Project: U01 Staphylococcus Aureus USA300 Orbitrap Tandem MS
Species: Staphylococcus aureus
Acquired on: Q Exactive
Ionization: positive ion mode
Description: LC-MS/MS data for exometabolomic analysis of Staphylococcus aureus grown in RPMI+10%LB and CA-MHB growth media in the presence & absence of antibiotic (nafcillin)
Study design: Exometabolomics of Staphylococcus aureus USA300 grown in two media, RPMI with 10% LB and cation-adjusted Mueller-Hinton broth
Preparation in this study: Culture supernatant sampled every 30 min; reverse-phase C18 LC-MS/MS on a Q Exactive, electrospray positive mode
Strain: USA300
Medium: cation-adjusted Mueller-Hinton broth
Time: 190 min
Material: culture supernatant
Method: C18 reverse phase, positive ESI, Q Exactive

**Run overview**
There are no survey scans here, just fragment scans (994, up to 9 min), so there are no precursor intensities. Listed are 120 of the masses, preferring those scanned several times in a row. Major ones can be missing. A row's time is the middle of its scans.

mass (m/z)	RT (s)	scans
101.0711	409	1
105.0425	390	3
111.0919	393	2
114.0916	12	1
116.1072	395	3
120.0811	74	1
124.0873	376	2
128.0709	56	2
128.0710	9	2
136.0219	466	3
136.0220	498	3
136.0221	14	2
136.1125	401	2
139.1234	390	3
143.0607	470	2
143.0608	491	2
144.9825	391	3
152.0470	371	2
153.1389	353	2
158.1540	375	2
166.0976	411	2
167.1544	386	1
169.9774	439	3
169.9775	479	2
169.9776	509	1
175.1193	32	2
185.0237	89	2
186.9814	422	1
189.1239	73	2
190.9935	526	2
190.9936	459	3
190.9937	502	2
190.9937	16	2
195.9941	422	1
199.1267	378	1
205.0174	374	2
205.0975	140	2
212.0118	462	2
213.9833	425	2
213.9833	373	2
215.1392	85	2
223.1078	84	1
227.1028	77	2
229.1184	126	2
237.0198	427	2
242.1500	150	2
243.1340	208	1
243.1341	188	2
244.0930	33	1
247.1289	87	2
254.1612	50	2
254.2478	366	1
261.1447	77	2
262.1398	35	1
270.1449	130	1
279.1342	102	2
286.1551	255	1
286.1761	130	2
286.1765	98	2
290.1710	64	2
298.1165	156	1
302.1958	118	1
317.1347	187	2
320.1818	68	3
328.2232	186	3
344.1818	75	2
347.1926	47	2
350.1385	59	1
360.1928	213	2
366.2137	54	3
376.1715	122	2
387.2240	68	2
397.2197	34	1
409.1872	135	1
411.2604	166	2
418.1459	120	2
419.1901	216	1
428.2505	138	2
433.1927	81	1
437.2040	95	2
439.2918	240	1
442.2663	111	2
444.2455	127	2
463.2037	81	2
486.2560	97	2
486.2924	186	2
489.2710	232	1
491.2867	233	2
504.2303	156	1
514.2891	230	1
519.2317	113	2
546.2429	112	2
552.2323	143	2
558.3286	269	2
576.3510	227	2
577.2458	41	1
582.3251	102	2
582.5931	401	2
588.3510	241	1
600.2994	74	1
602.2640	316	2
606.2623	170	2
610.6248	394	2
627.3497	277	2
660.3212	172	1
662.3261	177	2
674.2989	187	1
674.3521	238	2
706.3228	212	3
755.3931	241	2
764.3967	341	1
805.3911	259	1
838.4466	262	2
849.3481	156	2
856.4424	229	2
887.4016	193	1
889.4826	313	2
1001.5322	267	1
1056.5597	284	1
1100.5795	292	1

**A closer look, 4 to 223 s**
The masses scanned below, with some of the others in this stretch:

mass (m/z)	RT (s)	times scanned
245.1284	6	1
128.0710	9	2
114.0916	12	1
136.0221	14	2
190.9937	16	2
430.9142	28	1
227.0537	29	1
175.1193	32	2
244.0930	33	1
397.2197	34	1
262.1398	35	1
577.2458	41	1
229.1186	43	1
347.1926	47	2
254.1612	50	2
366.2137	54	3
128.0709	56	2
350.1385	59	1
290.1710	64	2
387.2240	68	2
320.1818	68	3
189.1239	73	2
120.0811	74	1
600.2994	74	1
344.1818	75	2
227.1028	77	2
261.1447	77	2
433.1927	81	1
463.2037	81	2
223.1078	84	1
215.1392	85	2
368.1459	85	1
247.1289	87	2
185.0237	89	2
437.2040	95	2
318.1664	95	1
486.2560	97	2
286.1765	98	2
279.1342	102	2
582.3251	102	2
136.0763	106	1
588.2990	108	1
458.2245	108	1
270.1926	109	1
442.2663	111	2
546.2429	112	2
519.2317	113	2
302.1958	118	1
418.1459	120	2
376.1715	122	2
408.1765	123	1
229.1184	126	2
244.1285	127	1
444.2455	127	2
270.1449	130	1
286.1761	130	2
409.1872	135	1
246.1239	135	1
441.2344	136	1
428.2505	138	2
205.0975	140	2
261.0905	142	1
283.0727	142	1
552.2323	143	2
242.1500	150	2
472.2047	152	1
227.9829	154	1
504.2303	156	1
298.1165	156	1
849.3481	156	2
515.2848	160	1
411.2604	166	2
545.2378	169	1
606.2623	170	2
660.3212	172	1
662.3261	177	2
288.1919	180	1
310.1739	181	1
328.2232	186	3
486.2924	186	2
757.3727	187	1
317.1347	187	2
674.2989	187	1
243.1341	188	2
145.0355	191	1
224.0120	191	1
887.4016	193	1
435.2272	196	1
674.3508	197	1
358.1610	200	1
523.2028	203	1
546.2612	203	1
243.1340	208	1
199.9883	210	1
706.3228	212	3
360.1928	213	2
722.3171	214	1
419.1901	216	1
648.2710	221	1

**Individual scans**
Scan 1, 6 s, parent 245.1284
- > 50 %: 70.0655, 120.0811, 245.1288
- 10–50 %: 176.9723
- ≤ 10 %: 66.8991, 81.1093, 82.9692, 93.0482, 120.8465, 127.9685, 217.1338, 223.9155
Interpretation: Tentatively cyclo(L-Phe-D-Pro), O=C1NC(Cc2ccccc2)C(=O)N2CCCC12 or a related isomer (C14H16N2O2, [M+H]+). Estimated probability 0.53.
Peak formulas, by exact mass: 245.1288 C14H17N2O2+ (precursor); 217.1338 C13H17N2O+ loss of CO; 120.0811 C8H10N+; 70.0655 C4H8N+

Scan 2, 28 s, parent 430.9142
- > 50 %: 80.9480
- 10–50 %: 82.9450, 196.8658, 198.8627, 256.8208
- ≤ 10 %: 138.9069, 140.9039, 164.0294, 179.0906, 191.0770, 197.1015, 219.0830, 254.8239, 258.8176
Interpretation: Likely salt cluster ion. Estimated probability 0.80.

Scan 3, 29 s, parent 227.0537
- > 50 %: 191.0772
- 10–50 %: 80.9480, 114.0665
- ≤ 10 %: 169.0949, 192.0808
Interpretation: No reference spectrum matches. No confident formula. Precursor loses HCl to 191.0772. By mass alone: 114.0665 C4H8N3O+.

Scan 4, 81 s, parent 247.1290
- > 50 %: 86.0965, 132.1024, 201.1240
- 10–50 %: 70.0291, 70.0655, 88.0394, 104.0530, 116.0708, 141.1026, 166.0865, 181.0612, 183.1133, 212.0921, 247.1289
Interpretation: C10H19N2O5+; most likely C10H18N2O5 as [M+H]+. No structure assigned. Estimated probability 0.96. Class: Carboxylic acids and derivatives.
Peak formulas, by exact mass: 247.1289 C10H19N2O5+ (precursor); 212.0921 C10H14NO4+ loss of H2O + NH3; 201.1240 C9H17N2O3+ loss of CH2O2; 183.1133 C9H15N2O2+ loss of CH2O2 + H2O; 181.0612 C8H9N2O3+; 166.0865 C9H12NO2+; 141.1026 C7H13N2O+; 132.1024 C6H14NO2+; 116.0708 C5H10NO2+; 88.0394 C3H6NO2+; 86.0965 C5H12N+; 70.0655 C4H8N+; 70.0291 C3H4NO+

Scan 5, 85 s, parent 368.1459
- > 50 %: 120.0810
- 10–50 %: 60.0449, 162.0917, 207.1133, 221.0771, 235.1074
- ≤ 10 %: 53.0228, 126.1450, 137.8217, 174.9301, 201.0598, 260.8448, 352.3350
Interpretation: Tentatively Phe-Ser-Asp, NC(Cc1ccccc1)C(=O)NC(CO)C(=O)NC(CC(=O)O)C(=O)O or a related isomer (C16H21N3O7, [M+H]+). Estimated probability 0.54.
Peak formulas, by exact mass: 235.1074 C12H15N2O3+; 221.0771 C7H13N2O6+; 207.1133 C11H15N2O2+; 162.0917 C10H12NO+; 120.0810 C8H10N+; 60.0449 C2H6NO+

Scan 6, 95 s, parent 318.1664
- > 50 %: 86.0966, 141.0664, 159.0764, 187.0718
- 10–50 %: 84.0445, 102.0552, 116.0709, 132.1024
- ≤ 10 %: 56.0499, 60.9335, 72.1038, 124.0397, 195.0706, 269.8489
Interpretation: Tentatively Gly-Glu-Leu, CC(C)CC(NC(=O)C(CCC(=O)O)NC(=O)CN)C(=O)O or a related isomer (C13H23N3O6, [M+H]+). Estimated probability 0.51. Class: Carboxylic acids and derivatives.
Structure candidates for C13H23N3O6 [M+H]+, most likely first: Gly-Glu-Leu, CC(C)CC(NC(=O)C(CCC(=O)O)NC(=O)CN)C(=O)O (33%); Gly-Glu-Ile, CCC(C)C(NC(=O)C(CCC(=O)O)NC(=O)CN)C(=O)O (9%); not listed (58%)
Peak formulas, by exact mass: 187.0718 C7H11N2O4+; 159.0764 C6H11N2O3+; 141.0664 C6H9N2O2+; 132.1024 C6H14NO2+; 124.0397 C6H6NO2+; 116.0709 C5H10NO2+; 102.0552 C4H8NO2+; 86.0966 C5H12N+; 84.0445 C4H6NO+; 56.0499 C3H6N+

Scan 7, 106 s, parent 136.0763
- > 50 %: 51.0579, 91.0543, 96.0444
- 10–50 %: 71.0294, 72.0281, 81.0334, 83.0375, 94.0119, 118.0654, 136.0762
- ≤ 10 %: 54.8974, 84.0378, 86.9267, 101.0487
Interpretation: Ion formula C8H10NO+; adduct and structure open. Estimated probability 0.91.
Peak formulas, by exact mass: 136.0762 C8H10NO+ (precursor); 118.0654 C8H8N+ loss of H2O; 96.0444 C5H6NO+ loss of C3H4; 91.0543 C7H7+ loss of CH3NO; 81.0334 C5H5O+ loss of C3H5N

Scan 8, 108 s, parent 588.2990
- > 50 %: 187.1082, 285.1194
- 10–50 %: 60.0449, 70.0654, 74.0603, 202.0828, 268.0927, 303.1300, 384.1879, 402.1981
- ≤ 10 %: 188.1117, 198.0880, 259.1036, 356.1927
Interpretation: C24H42N7O10+; most likely C24H41N7O10 as [M+H]+. No structure assigned. Estimated probability 0.98. Class: Carboxylic acids and derivatives.
Peak formulas, by exact mass: 402.1981 C16H28N5O7+; 268.0927 C11H14N3O5+; 202.0828 C7H12N3O4+; 198.0880 C8H12N3O3+; 187.1082 C8H15N2O3+; 74.0603 C3H8NO+; 70.0654 C4H8N+; 60.0449 C2H6NO+

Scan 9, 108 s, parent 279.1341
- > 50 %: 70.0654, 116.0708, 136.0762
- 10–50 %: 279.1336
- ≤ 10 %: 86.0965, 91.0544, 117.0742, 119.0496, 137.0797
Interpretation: tyrosyl-proline, C14H18N2O4, [M+H]+, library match (level 2). SMILES NC(Cc1ccc(O)cc1)C(=O)N1CCCC1C(=O)O Isomers are not excluded. Compound class: Organic acids and derivatives / Carboxylic acids and derivatives.
Peak formulas, by exact mass: 279.1336 C14H19N2O4+ (precursor); 136.0762 C8H10NO+ tyrosine immonium; 119.0496 C8H7O+; 116.0708 C5H10NO2+; 91.0544 C7H7+ benzyl/tropylium; 70.0654 C4H8N+ pyrrolinium (proline/pyrrolidine immonium)

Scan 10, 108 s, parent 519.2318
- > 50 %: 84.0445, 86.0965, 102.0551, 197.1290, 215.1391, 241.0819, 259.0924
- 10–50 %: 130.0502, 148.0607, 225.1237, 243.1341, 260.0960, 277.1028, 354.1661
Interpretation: C21H35N4O11+; most likely C21H34N4O11 as [M+H]+. No structure assigned. Estimated probability 1.00. Class: Polypeptides.
Structure candidates for C21H34N4O11 [M+H]+, most likely first: CC(C)CC(NC(=O)C(N)CCC(=O)O)C(=O)NC(CCC(=O)O)C(=O)NC(CCC(=O)O)C(=O)O (in silico) (15%); not listed (85%)
Peak formulas, by exact mass: 354.1661 C16H24N3O6+; 277.1028 C10H17N2O7+; 259.0924 C10H15N2O6+; 243.1341 C11H19N2O4+; 241.0819 C10H13N2O5+; 225.1237 C11H17N2O3+; 215.1391 C10H19N2O3+; 197.1290 C10H17N2O2+; 148.0607 C5H10NO4+; 130.0502 C5H8NO3+; 102.0551 C4H8NO2+; 86.0965 C5H12N+; 84.0445 C4H6NO+

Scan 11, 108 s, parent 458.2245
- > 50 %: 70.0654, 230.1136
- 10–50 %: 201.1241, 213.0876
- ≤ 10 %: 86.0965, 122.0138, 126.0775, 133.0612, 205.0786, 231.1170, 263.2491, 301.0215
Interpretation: C19H32N5O8+; most likely C19H31N5O8 as [M+H]+. No structure assigned. Estimated probability 1.00. Class: Polypeptides.
Structure candidates for C19H31N5O8 [M+H]+, most likely first: CCC(C)C(NC(=O)C(N)CC(=O)O)C(=O)N1CCCC1C(=O)NC(CC(N)=O)C(=O)O (in silico) (9%); CC(C)CC(NC(=O)C(N)CC(=O)O)C(=O)N1CCCC1C(=O)NC(CC(N)=O)C(=O)O (in silico) (6%); not listed (85%)
Peak formulas, by exact mass: 230.1136 C9H16N3O4+; 213.0876 C9H13N2O4+; 201.1241 C9H17N2O3+; 133.0612 C4H9N2O3+; 86.0965 C5H12N+; 70.0654 C4H8N+

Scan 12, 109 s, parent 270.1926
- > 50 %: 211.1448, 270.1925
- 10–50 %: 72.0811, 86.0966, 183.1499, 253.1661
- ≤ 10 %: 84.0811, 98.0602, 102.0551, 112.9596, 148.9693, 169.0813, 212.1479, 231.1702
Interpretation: C12H24N5O2+; most likely C12H23N5O2 as [M+H]+. No structure assigned. Estimated probability 0.89. Class: Carboxylic acids and derivatives.
Structure candidates for C12H23N5O2 [M+H]+, most likely first: cyclo(L-Leu-Arg), CC(C)CC1NC(=O)C(CCCNC(=N)N)NC1=O (48%); CCC(C)C1NC(=O)C(CCCNC(=N)N)NC1=O (in silico) (5%); not listed (47%)
Peak formulas, by exact mass: 270.1925 C12H24N5O2+ (precursor); 253.1661 C12H21N4O2+ loss of NH3; 211.1448 C11H19N2O2+ loss of CH5N3; 183.1499 C10H19N2O+ loss of C2H5N3O; 102.0551 C4H8NO2+; 98.0602 C5H8NO+; 86.0966 C5H12N+; 84.0811 C5H10N+; 72.0811 C4H10N+

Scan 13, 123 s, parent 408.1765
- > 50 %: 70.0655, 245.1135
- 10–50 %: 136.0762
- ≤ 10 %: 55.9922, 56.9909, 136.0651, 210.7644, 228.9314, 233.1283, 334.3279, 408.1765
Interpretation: [M+H]+ of C19H25N3O7; probably Tyr-Pro-Glu, NC(Cc1ccc(O)cc1)C(=O)N1CCCC1C(=O)NC(CCC(=O)O)C(=O)O or a near isomer. Estimated probability 0.75.
Peak formulas, by exact mass: 408.1765 C19H26N3O7+ (precursor); 245.1135 C10H17N2O5+; 233.1283 C13H17N2O2+; 136.0762 C8H10NO+; 70.0655 C4H8N+

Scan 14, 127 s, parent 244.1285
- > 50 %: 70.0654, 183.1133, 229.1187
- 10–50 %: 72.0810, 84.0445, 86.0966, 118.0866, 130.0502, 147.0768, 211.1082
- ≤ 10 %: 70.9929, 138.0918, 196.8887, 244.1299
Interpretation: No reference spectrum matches. No confident formula. By mass alone: 147.0768 C5H11N2O3+, 138.0918 C8H12NO+, 130.0502 C5H8NO3+, 118.0866 C5H12NO2+, 86.0966 C5H12N+, 84.0445 C4H6NO+, 72.0810 C4H10N+, 70.0654 C4H8N+. Commonly read as 84.0445 (glutamate or glutamine fragment), 70.0654 (proline immonium), though other structures fit.

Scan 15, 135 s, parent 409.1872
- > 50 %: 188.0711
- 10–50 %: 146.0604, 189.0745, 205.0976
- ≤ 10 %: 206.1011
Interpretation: Ion formula C22H25N4O4+; adduct and structure open. Estimated probability 0.99. Class: Indoles and derivatives.
Peak formulas, by exact mass: 205.0976 C11H13N2O2+; 188.0711 C11H10NO2+; 146.0604 C9H8NO+

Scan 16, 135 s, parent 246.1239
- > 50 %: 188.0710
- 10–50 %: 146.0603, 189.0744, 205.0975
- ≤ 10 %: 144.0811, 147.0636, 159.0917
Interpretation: C13H16N3O2+; most likely C13H15N3O2 as [M+H]+. No structure assigned. Estimated probability 0.87. Class: Carboxylic acids and derivatives.
Structure candidates for C13H15N3O2 [M+H]+, most likely first: C=C(N)NC(Cc1c[nH]c2ccccc12)C(=O)O (in silico) (14%); not listed (86%)
Peak formulas, by exact mass: 205.0975 C11H13N2O2+ loss of C2H3N; 188.0710 C11H10NO2+ loss of C2H6N2; 159.0917 C10H11N2+ loss of C3H5NO2; 146.0603 C9H8NO+; 144.0811 C10H10N+

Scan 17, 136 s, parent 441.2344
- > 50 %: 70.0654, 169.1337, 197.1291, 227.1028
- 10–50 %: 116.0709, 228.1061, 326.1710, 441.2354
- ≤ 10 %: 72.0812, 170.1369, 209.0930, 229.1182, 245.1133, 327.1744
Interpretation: C20H33N4O7+; most likely C20H32N4O7 as [M+H]+. No structure assigned. Estimated probability 0.97. Class: Polypeptides.
Structure candidates for C20H32N4O7 [M+H]+, most likely first: CC(C)C(NC(=O)C1CCCN1)C(=O)NC(CCC(=O)O)C(=O)N1CCCC1C(=O)O (in silico) (22%); not listed (78%)
Peak formulas, by exact mass: 441.2354 C20H33N4O7+ (precursor); 326.1710 C15H24N3O5+; 245.1133 C10H17N2O5+; 227.1028 C10H15N2O4+; 209.0930 C10H13N2O3+; 197.1291 C10H17N2O2+; 169.1337 C9H17N2O+; 116.0709 C5H10NO2+; 70.0654 C4H8N+

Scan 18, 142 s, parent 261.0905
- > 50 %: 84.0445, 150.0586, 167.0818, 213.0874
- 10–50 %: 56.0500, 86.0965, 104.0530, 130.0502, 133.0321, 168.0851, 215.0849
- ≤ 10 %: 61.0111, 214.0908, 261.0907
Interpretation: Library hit: PyroGlu-Met; C10H16N2O4S; [M+H]+; CSCCC(NC(=O)C1CCC(=O)N1)C(=O)O.
Peak formulas, by exact mass: 261.0907 C10H17N2O4S+ (precursor); 215.0849 C9H15N2O2S+ loss of CH2O2; 213.0874 C9H13N2O4+ loss of CH4S; 167.0818 C8H11N2O2+ loss of C2H6O2S; 150.0586 C5H12NO2S+; 133.0321 C5H9O2S+; 130.0502 C5H8NO3+; 104.0530 C4H10NS+; 86.0965 C5H12N+; 84.0445 C4H6NO+

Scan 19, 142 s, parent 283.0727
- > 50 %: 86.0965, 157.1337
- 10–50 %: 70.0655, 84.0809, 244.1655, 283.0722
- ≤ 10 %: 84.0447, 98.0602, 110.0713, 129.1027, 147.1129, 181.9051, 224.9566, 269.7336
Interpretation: Comes out with scan 18, and the two masses fit one molecule, C10H16N2O4S, as [M+H]+ there and [M+Na]+ here. [M+Na]+ of C10H16N2O4S; probably PyroGlu-Met, CSCCC(NC(=O)C1CCC(=O)N1)C(=O)O or a near isomer. Another ion of the same compound would help confirm this. Estimated probability 0.71.
Peak formulas, by exact mass: 283.0722 C10H16N2NaO4S+ (precursor); 147.1129 C6H15N2O2+; 129.1027 C6H13N2O+; 98.0602 C5H8NO+; 86.0965 C5H12N+; 84.0809 C5H10N+; 84.0447 C4H6NO+; 70.0655 C4H8N+

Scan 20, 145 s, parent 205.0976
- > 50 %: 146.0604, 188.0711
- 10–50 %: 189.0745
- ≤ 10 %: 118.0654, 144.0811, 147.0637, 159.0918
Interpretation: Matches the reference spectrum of Tryptophan. Formula C11H12N2O2, ion [M+H]+, structure C(c1c[nH]c2ccccc12)C(N)C(=O)O. The isomer O=C(O)CNCc1c[nH]c2ccccc12 fits about as well. Class: Organoheterocyclic compounds / Indoles and derivatives.
Peak formulas, by exact mass: 188.0711 C11H10NO2+ loss of NH3; 159.0918 C10H11N2+ loss of CH2O2; 146.0604 C9H8NO+ loss of C2H5NO; 144.0811 C10H10N+ loss of CH3NO2; 118.0654 C8H8N+ loss of C3H5NO2

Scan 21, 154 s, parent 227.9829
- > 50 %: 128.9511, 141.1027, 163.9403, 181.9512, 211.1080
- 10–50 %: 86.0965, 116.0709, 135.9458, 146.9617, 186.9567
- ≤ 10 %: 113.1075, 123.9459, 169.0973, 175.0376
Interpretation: Likely inorganic or metal-containing ion. Estimated probability 0.80.

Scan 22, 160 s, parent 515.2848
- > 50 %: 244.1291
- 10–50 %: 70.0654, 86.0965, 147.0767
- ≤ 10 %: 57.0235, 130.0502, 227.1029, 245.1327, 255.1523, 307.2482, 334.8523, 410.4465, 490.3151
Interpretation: Tentatively CC(C)CC(N)C(=O)NC(CO)C(=O)N1CCCC1C(=O)NC(C)C(=O)NC(CCC(N)=O)C(=O)O or a related isomer (C22H38N6O8, [M+H]+). Estimated probability 0.50.
Peak formulas, by exact mass: 244.1291 C10H18N3O4+; 227.1029 C10H15N2O4+; 147.0767 C5H11N2O3+; 130.0502 C5H8NO3+; 86.0965 C5H12N+; 70.0654 C4H8N+

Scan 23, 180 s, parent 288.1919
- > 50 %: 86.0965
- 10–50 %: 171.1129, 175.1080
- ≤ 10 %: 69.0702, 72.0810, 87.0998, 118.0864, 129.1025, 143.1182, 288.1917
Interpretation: Tentatively Ile-Gly-Val, CCC(C)C(N)C(=O)NCC(=O)NC(C(=O)O)C(C)C or a related isomer (C13H25N3O4, [M+H]+). Estimated probability 0.52. Class: Polypeptides.
Structure candidates for C13H25N3O4 [M+H]+, most likely first: Ile-Gly-Val, CCC(C)C(N)C(=O)NCC(=O)NC(C(=O)O)C(C)C (35%); Leu-Gly-Val, CC(C)CC(N)C(=O)NCC(=O)NC(C(=O)O)C(C)C (6%); not listed (59%)
Peak formulas, by exact mass: 288.1917 C13H26N3O4+ (precursor); 175.1080 C7H15N2O3+; 171.1129 C8H15N2O2+; 129.1025 C6H13N2O+; 118.0864 C5H12NO2+; 86.0965 C5H12N+; 72.0810 C4H10N+; 69.0702 C5H9+

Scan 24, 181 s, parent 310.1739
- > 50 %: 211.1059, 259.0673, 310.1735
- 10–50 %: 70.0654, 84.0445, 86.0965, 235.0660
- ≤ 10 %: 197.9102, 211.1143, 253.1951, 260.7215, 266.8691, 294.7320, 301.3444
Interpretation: Appears at about the same time as scan 23, and the two masses fit one molecule, C13H25N3O4, as [M+H]+ there and [M+Na]+ here. That would make the ion C13H25N3NaO4+.

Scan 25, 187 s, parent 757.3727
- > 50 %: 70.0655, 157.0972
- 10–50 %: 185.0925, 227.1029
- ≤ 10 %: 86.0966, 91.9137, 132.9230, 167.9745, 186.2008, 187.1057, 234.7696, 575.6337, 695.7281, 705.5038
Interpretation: C32H53N8O13+; most likely C32H52N8O13 as [M+H]+. No structure assigned. Estimated probability 0.72.
Peak formulas, by exact mass: 227.1029 C10H15N2O4+; 185.0925 C8H13N2O3+; 157.0972 C7H13N2O2+; 86.0966 C5H12N+; 70.0655 C4H8N+

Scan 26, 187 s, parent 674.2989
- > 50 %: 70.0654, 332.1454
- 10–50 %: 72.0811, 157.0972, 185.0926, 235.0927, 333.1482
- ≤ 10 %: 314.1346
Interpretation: Tentative composition C27H44N7O13+. Estimated probability 0.83.
Peak formulas, by exact mass: 235.0927 C8H15N2O6+; 185.0926 C8H13N2O3+; 157.0972 C7H13N2O2+; 72.0811 C4H10N+; 70.0654 C4H8N+

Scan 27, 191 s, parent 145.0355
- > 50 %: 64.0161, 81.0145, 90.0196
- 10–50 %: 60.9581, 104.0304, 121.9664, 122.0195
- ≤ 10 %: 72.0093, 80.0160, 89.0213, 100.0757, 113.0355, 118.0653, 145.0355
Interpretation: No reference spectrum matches. No confident formula.

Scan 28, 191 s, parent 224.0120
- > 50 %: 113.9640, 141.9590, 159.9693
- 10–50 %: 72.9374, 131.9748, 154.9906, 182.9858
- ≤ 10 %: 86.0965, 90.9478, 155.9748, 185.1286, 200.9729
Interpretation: Likely inorganic or metal-containing ion. Estimated probability 0.80.

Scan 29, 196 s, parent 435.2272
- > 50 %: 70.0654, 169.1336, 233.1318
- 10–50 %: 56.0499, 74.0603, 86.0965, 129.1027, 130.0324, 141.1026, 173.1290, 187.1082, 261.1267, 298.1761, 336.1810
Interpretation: Tentative composition C18H35N4O6S+. Estimated probability 0.82.
Peak formulas, by exact mass: 298.1761 C14H24N3O4+; 261.1267 C11H21N2O3S+; 187.1082 C8H15N2O3+; 173.1290 C8H17N2O2+; 169.1336 C9H17N2O+; 141.1026 C7H13N2O+; 130.0324 C5H8NOS+; 129.1027 C6H13N2O+; 86.0965 C5H12N+; 74.0603 C3H8NO+; 70.0654 C4H8N+; 56.0499 C3H6N+

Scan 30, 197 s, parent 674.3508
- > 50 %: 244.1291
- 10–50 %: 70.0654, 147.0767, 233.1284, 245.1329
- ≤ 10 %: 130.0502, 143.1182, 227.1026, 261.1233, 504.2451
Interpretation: Tentatively CC(N)C(=O)NC(C(=O)N1CCCC1C(=O)NC(Cc1ccc(O)cc1)C(=O)N1CCCC1C(=O)NC(CCC(N)=O)C(=O)O)C(C)C or a related isomer (C32H47N7O9, [M+H]+). Estimated probability 0.56.
Peak formulas, by exact mass: 504.2451 C24H34N5O7+; 261.1233 C14H17N2O3+; 244.1291 C10H18N3O4+; 233.1284 C13H17N2O2+; 227.1026 C10H15N2O4+; 147.0767 C5H11N2O3+; 143.1182 C7H15N2O+; 130.0502 C5H8NO3+; 70.0654 C4H8N+

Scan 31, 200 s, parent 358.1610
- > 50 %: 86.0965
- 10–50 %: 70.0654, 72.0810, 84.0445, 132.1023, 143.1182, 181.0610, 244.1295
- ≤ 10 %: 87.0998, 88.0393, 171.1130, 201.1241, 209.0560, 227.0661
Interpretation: C15H24N3O7+; most likely C15H23N3O7 as [M+H]+. No structure assigned. Estimated probability 0.89.
Structure candidates for C15H23N3O7 [M+H]+, most likely first: CCC(C)C(NC(=O)C(CC(=O)O)NC(=O)C1CCC(=O)N1)C(=O)O (in silico) (14%); not listed (86%)
Peak formulas, by exact mass: 244.1295 C10H18N3O4+; 227.0661 C9H11N2O5+; 209.0560 C9H9N2O4+; 201.1241 C9H17N2O3+; 181.0610 C8H9N2O3+; 171.1130 C8H15N2O2+; 143.1182 C7H15N2O+; 132.1023 C6H14NO2+; 88.0393 C3H6NO2+; 86.0965 C5H12N+; 84.0445 C4H6NO+; 72.0810 C4H10N+; 70.0654 C4H8N+

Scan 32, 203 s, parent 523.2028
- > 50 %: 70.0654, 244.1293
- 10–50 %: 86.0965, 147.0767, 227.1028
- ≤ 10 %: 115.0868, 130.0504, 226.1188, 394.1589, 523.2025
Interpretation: C21H32N4NaO10+; most likely C21H32N4O10 as [M+Na]+. No structure assigned. Another ion of the same compound would help confirm this. Estimated probability 0.82.
Peak formulas, by exact mass: 523.2025 C21H32N4NaO10+ (precursor); 244.1293 C10H18N3O4+; 227.1028 C10H15N2O4+; 226.1188 C10H16N3O3+; 147.0767 C5H11N2O3+; 130.0504 C5H8NO3+; 86.0965 C5H12N+; 70.0654 C4H8N+

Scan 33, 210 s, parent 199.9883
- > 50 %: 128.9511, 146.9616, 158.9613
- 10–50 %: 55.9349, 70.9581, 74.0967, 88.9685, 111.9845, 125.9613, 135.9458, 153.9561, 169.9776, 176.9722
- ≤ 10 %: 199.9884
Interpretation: Likely inorganic or metal-containing ion. Estimated probability 0.80.

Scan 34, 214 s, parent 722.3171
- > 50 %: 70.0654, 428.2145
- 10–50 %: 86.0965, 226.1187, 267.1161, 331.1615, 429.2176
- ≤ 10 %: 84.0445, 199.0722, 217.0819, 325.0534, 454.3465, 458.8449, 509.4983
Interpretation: C32H48N7O10S+; most likely C32H47N7O10S as [M+H]+. No structure assigned. Estimated probability 0.85. Class: Polypeptides. A better scan would help confirm this.
Structure candidates for C32H47N7O10S [M+H]+, most likely first: CS(=O)CCC(N)C(=O)NC(Cc1ccccc1)C(=O)N1CCCC1C(=O)N1CCCC1C(=O)NC(CCC(N)=O)C(=O)NC(CO)C(=O)O (in silico) (12%); not listed (88%)
Peak formulas, by exact mass: 428.2145 C18H30N5O7+; 226.1187 C10H16N3O3+; 217.0819 C8H13N2O5+; 86.0965 C5H12N+; 84.0445 C4H6NO+; 70.0654 C4H8N+

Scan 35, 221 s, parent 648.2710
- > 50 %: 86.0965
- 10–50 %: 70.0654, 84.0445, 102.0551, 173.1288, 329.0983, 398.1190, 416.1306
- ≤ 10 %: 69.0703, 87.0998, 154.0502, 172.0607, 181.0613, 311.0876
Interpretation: C26H42N5O14+; most likely C26H41N5O14 as [M+H]+. No structure assigned. Estimated probability 0.75. Class: Carboxylic acids and derivatives.
Peak formulas, by exact mass: 416.1306 C16H22N3O10+; 398.1190 C16H20N3O9+; 329.0983 C13H17N2O8+; 173.1288 C8H17N2O2+; 172.0607 C7H10NO4+; 154.0502 C7H8NO3+; 102.0551 C4H8NO2+; 86.0965 C5H12N+; 84.0445 C4H6NO+; 70.0654 C4H8N+

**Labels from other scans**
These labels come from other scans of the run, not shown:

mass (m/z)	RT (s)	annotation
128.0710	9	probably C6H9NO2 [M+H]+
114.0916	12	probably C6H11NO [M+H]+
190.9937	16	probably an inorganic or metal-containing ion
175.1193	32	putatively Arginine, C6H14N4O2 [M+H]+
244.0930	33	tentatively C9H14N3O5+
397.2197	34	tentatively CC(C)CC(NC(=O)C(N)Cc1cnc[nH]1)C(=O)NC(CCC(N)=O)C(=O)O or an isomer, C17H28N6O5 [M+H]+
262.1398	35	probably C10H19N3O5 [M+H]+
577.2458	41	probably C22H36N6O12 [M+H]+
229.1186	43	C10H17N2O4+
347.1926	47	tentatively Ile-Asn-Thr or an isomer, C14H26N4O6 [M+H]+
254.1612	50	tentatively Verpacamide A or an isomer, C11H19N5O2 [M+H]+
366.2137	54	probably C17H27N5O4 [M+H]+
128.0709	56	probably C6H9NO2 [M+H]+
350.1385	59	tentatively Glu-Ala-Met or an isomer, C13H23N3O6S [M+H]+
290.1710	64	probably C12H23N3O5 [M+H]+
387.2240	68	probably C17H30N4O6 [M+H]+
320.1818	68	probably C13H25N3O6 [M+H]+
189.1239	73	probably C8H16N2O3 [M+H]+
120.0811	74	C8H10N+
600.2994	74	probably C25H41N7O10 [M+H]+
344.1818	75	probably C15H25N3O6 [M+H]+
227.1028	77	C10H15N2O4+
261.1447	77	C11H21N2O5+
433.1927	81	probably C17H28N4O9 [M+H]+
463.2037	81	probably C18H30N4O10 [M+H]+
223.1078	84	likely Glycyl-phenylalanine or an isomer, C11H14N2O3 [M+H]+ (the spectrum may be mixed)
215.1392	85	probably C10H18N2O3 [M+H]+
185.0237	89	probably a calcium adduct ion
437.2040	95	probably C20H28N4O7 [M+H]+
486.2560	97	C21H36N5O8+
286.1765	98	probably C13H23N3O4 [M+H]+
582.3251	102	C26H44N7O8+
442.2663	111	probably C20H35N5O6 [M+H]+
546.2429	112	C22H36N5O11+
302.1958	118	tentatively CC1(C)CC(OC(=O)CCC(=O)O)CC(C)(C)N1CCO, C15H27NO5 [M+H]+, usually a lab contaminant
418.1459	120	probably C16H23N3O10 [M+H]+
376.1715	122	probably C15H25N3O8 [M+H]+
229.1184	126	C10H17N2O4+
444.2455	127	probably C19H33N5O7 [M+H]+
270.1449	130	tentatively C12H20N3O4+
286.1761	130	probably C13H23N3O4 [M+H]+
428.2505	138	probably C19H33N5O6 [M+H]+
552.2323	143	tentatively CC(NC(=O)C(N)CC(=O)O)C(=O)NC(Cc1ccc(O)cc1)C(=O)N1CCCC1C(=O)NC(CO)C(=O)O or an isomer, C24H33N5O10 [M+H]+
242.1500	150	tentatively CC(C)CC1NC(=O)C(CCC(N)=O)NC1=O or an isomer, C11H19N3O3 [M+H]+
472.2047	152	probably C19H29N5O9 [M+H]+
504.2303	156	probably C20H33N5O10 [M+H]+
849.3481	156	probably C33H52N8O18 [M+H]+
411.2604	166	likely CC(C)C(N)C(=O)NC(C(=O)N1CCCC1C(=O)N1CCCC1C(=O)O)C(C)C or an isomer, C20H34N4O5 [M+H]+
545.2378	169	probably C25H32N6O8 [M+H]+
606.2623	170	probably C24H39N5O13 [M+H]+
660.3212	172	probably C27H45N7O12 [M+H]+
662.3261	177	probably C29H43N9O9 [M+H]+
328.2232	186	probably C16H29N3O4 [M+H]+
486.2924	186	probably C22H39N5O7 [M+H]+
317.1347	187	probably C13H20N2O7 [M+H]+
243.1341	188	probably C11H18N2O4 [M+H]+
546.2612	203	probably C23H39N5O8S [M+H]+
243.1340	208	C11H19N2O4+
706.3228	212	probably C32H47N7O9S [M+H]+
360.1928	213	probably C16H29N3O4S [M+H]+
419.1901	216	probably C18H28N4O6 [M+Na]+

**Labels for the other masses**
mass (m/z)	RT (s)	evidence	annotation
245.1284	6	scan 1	tentatively cyclo(L-Phe-D-Pro) or an isomer, C14H16N2O2 [M+H]+
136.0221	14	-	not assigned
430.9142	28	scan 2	probably a salt cluster ion
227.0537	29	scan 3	not assigned
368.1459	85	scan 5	tentatively Phe-Ser-Asp or an isomer, C16H21N3O7 [M+H]+
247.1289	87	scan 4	probably C10H18N2O5 [M+H]+
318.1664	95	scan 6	tentatively Gly-Glu-Leu or an isomer, C13H23N3O6 [M+H]+
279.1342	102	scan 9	putatively tyrosyl-proline, C14H18N2O4 [M+H]+
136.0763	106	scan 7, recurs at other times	C8H10NO+ (perhaps background, or a peak's tail)
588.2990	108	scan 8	probably C24H41N7O10 [M+H]+
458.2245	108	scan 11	probably C19H31N5O8 [M+H]+
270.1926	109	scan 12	probably C12H23N5O2 [M+H]+
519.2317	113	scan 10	probably C21H34N4O11 [M+H]+
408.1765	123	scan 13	likely Tyr-Pro-Glu or an isomer, C19H25N3O7 [M+H]+
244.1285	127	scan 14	not assigned
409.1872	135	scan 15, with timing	probably [2M+H]+ of the molecule that gives 205.0975 (putatively Tryptophan or an isomer)
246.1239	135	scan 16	probably C13H15N3O2 [M+H]+
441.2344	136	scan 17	probably C20H32N4O7 [M+H]+
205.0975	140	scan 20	putatively Tryptophan or an isomer, C11H12N2O2 [M+H]+
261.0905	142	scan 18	putatively PyroGlu-Met, C10H16N2O4S [M+H]+
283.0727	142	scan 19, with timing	probably [M+Na]+ of the molecule that gives 261.0905 (putatively PyroGlu-Met)
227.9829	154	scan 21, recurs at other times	probably an inorganic or metal-containing ion (perhaps background, or a peak's tail)
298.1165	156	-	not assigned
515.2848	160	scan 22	tentatively CC(C)CC(N)C(=O)NC(CO)C(=O)N1CCCC1C(=O)NC(C)C(=O)NC(CCC(N)=O)C(=O)O or an isomer, C22H38N6O8 [M+H]+
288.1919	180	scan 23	tentatively Ile-Gly-Val or an isomer, C13H25N3O4 [M+H]+
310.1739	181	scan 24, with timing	probably [M+Na]+ of the molecule that gives 288.1919 (tentatively Ile-Gly-Val or an isomer)
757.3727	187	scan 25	probably C32H52N8O13 [M+H]+
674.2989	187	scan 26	tentatively C27H44N7O13+
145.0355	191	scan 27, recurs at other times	not assigned (perhaps background, or a peak's tail)
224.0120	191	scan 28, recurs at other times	probably an inorganic or metal-containing ion (perhaps background, or a peak's tail)
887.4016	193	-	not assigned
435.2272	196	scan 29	tentatively C18H35N4O6S+
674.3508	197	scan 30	tentatively CC(N)C(=O)NC(C(=O)N1CCCC1C(=O)NC(Cc1ccc(O)cc1)C(=O)N1CCCC1C(=O)NC(CCC(N)=O)C(=O)O)C(C)C or an isomer, C32H47N7O9 [M+H]+
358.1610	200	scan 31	probably C15H23N3O7 [M+H]+
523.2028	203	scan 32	probably C21H32N4O10 [M+Na]+
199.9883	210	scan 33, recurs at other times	probably an inorganic or metal-containing ion (perhaps background, or a peak's tail)
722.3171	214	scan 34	probably C32H47N7O10S [M+H]+
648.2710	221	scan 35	probably C26H41N5O14 [M+H]+

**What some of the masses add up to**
- At 140 s, 2 masses probably come from one molecule, putatively Tryptophan or an isomer (C11H12N2O2): 205.0975 [M+H]+ and 409.1872 [2M+H]+.
- At 142 s, 2 masses probably come from one molecule, putatively PyroGlu-Met (C10H16N2O4S): 261.0905 [M+H]+ and 283.0727 [M+Na]+.
- At 180 s, 2 masses probably come from one molecule, tentatively Ile-Gly-Val or an isomer (C13H25N3O4): 288.1919 [M+H]+ and 310.1739 [M+Na]+.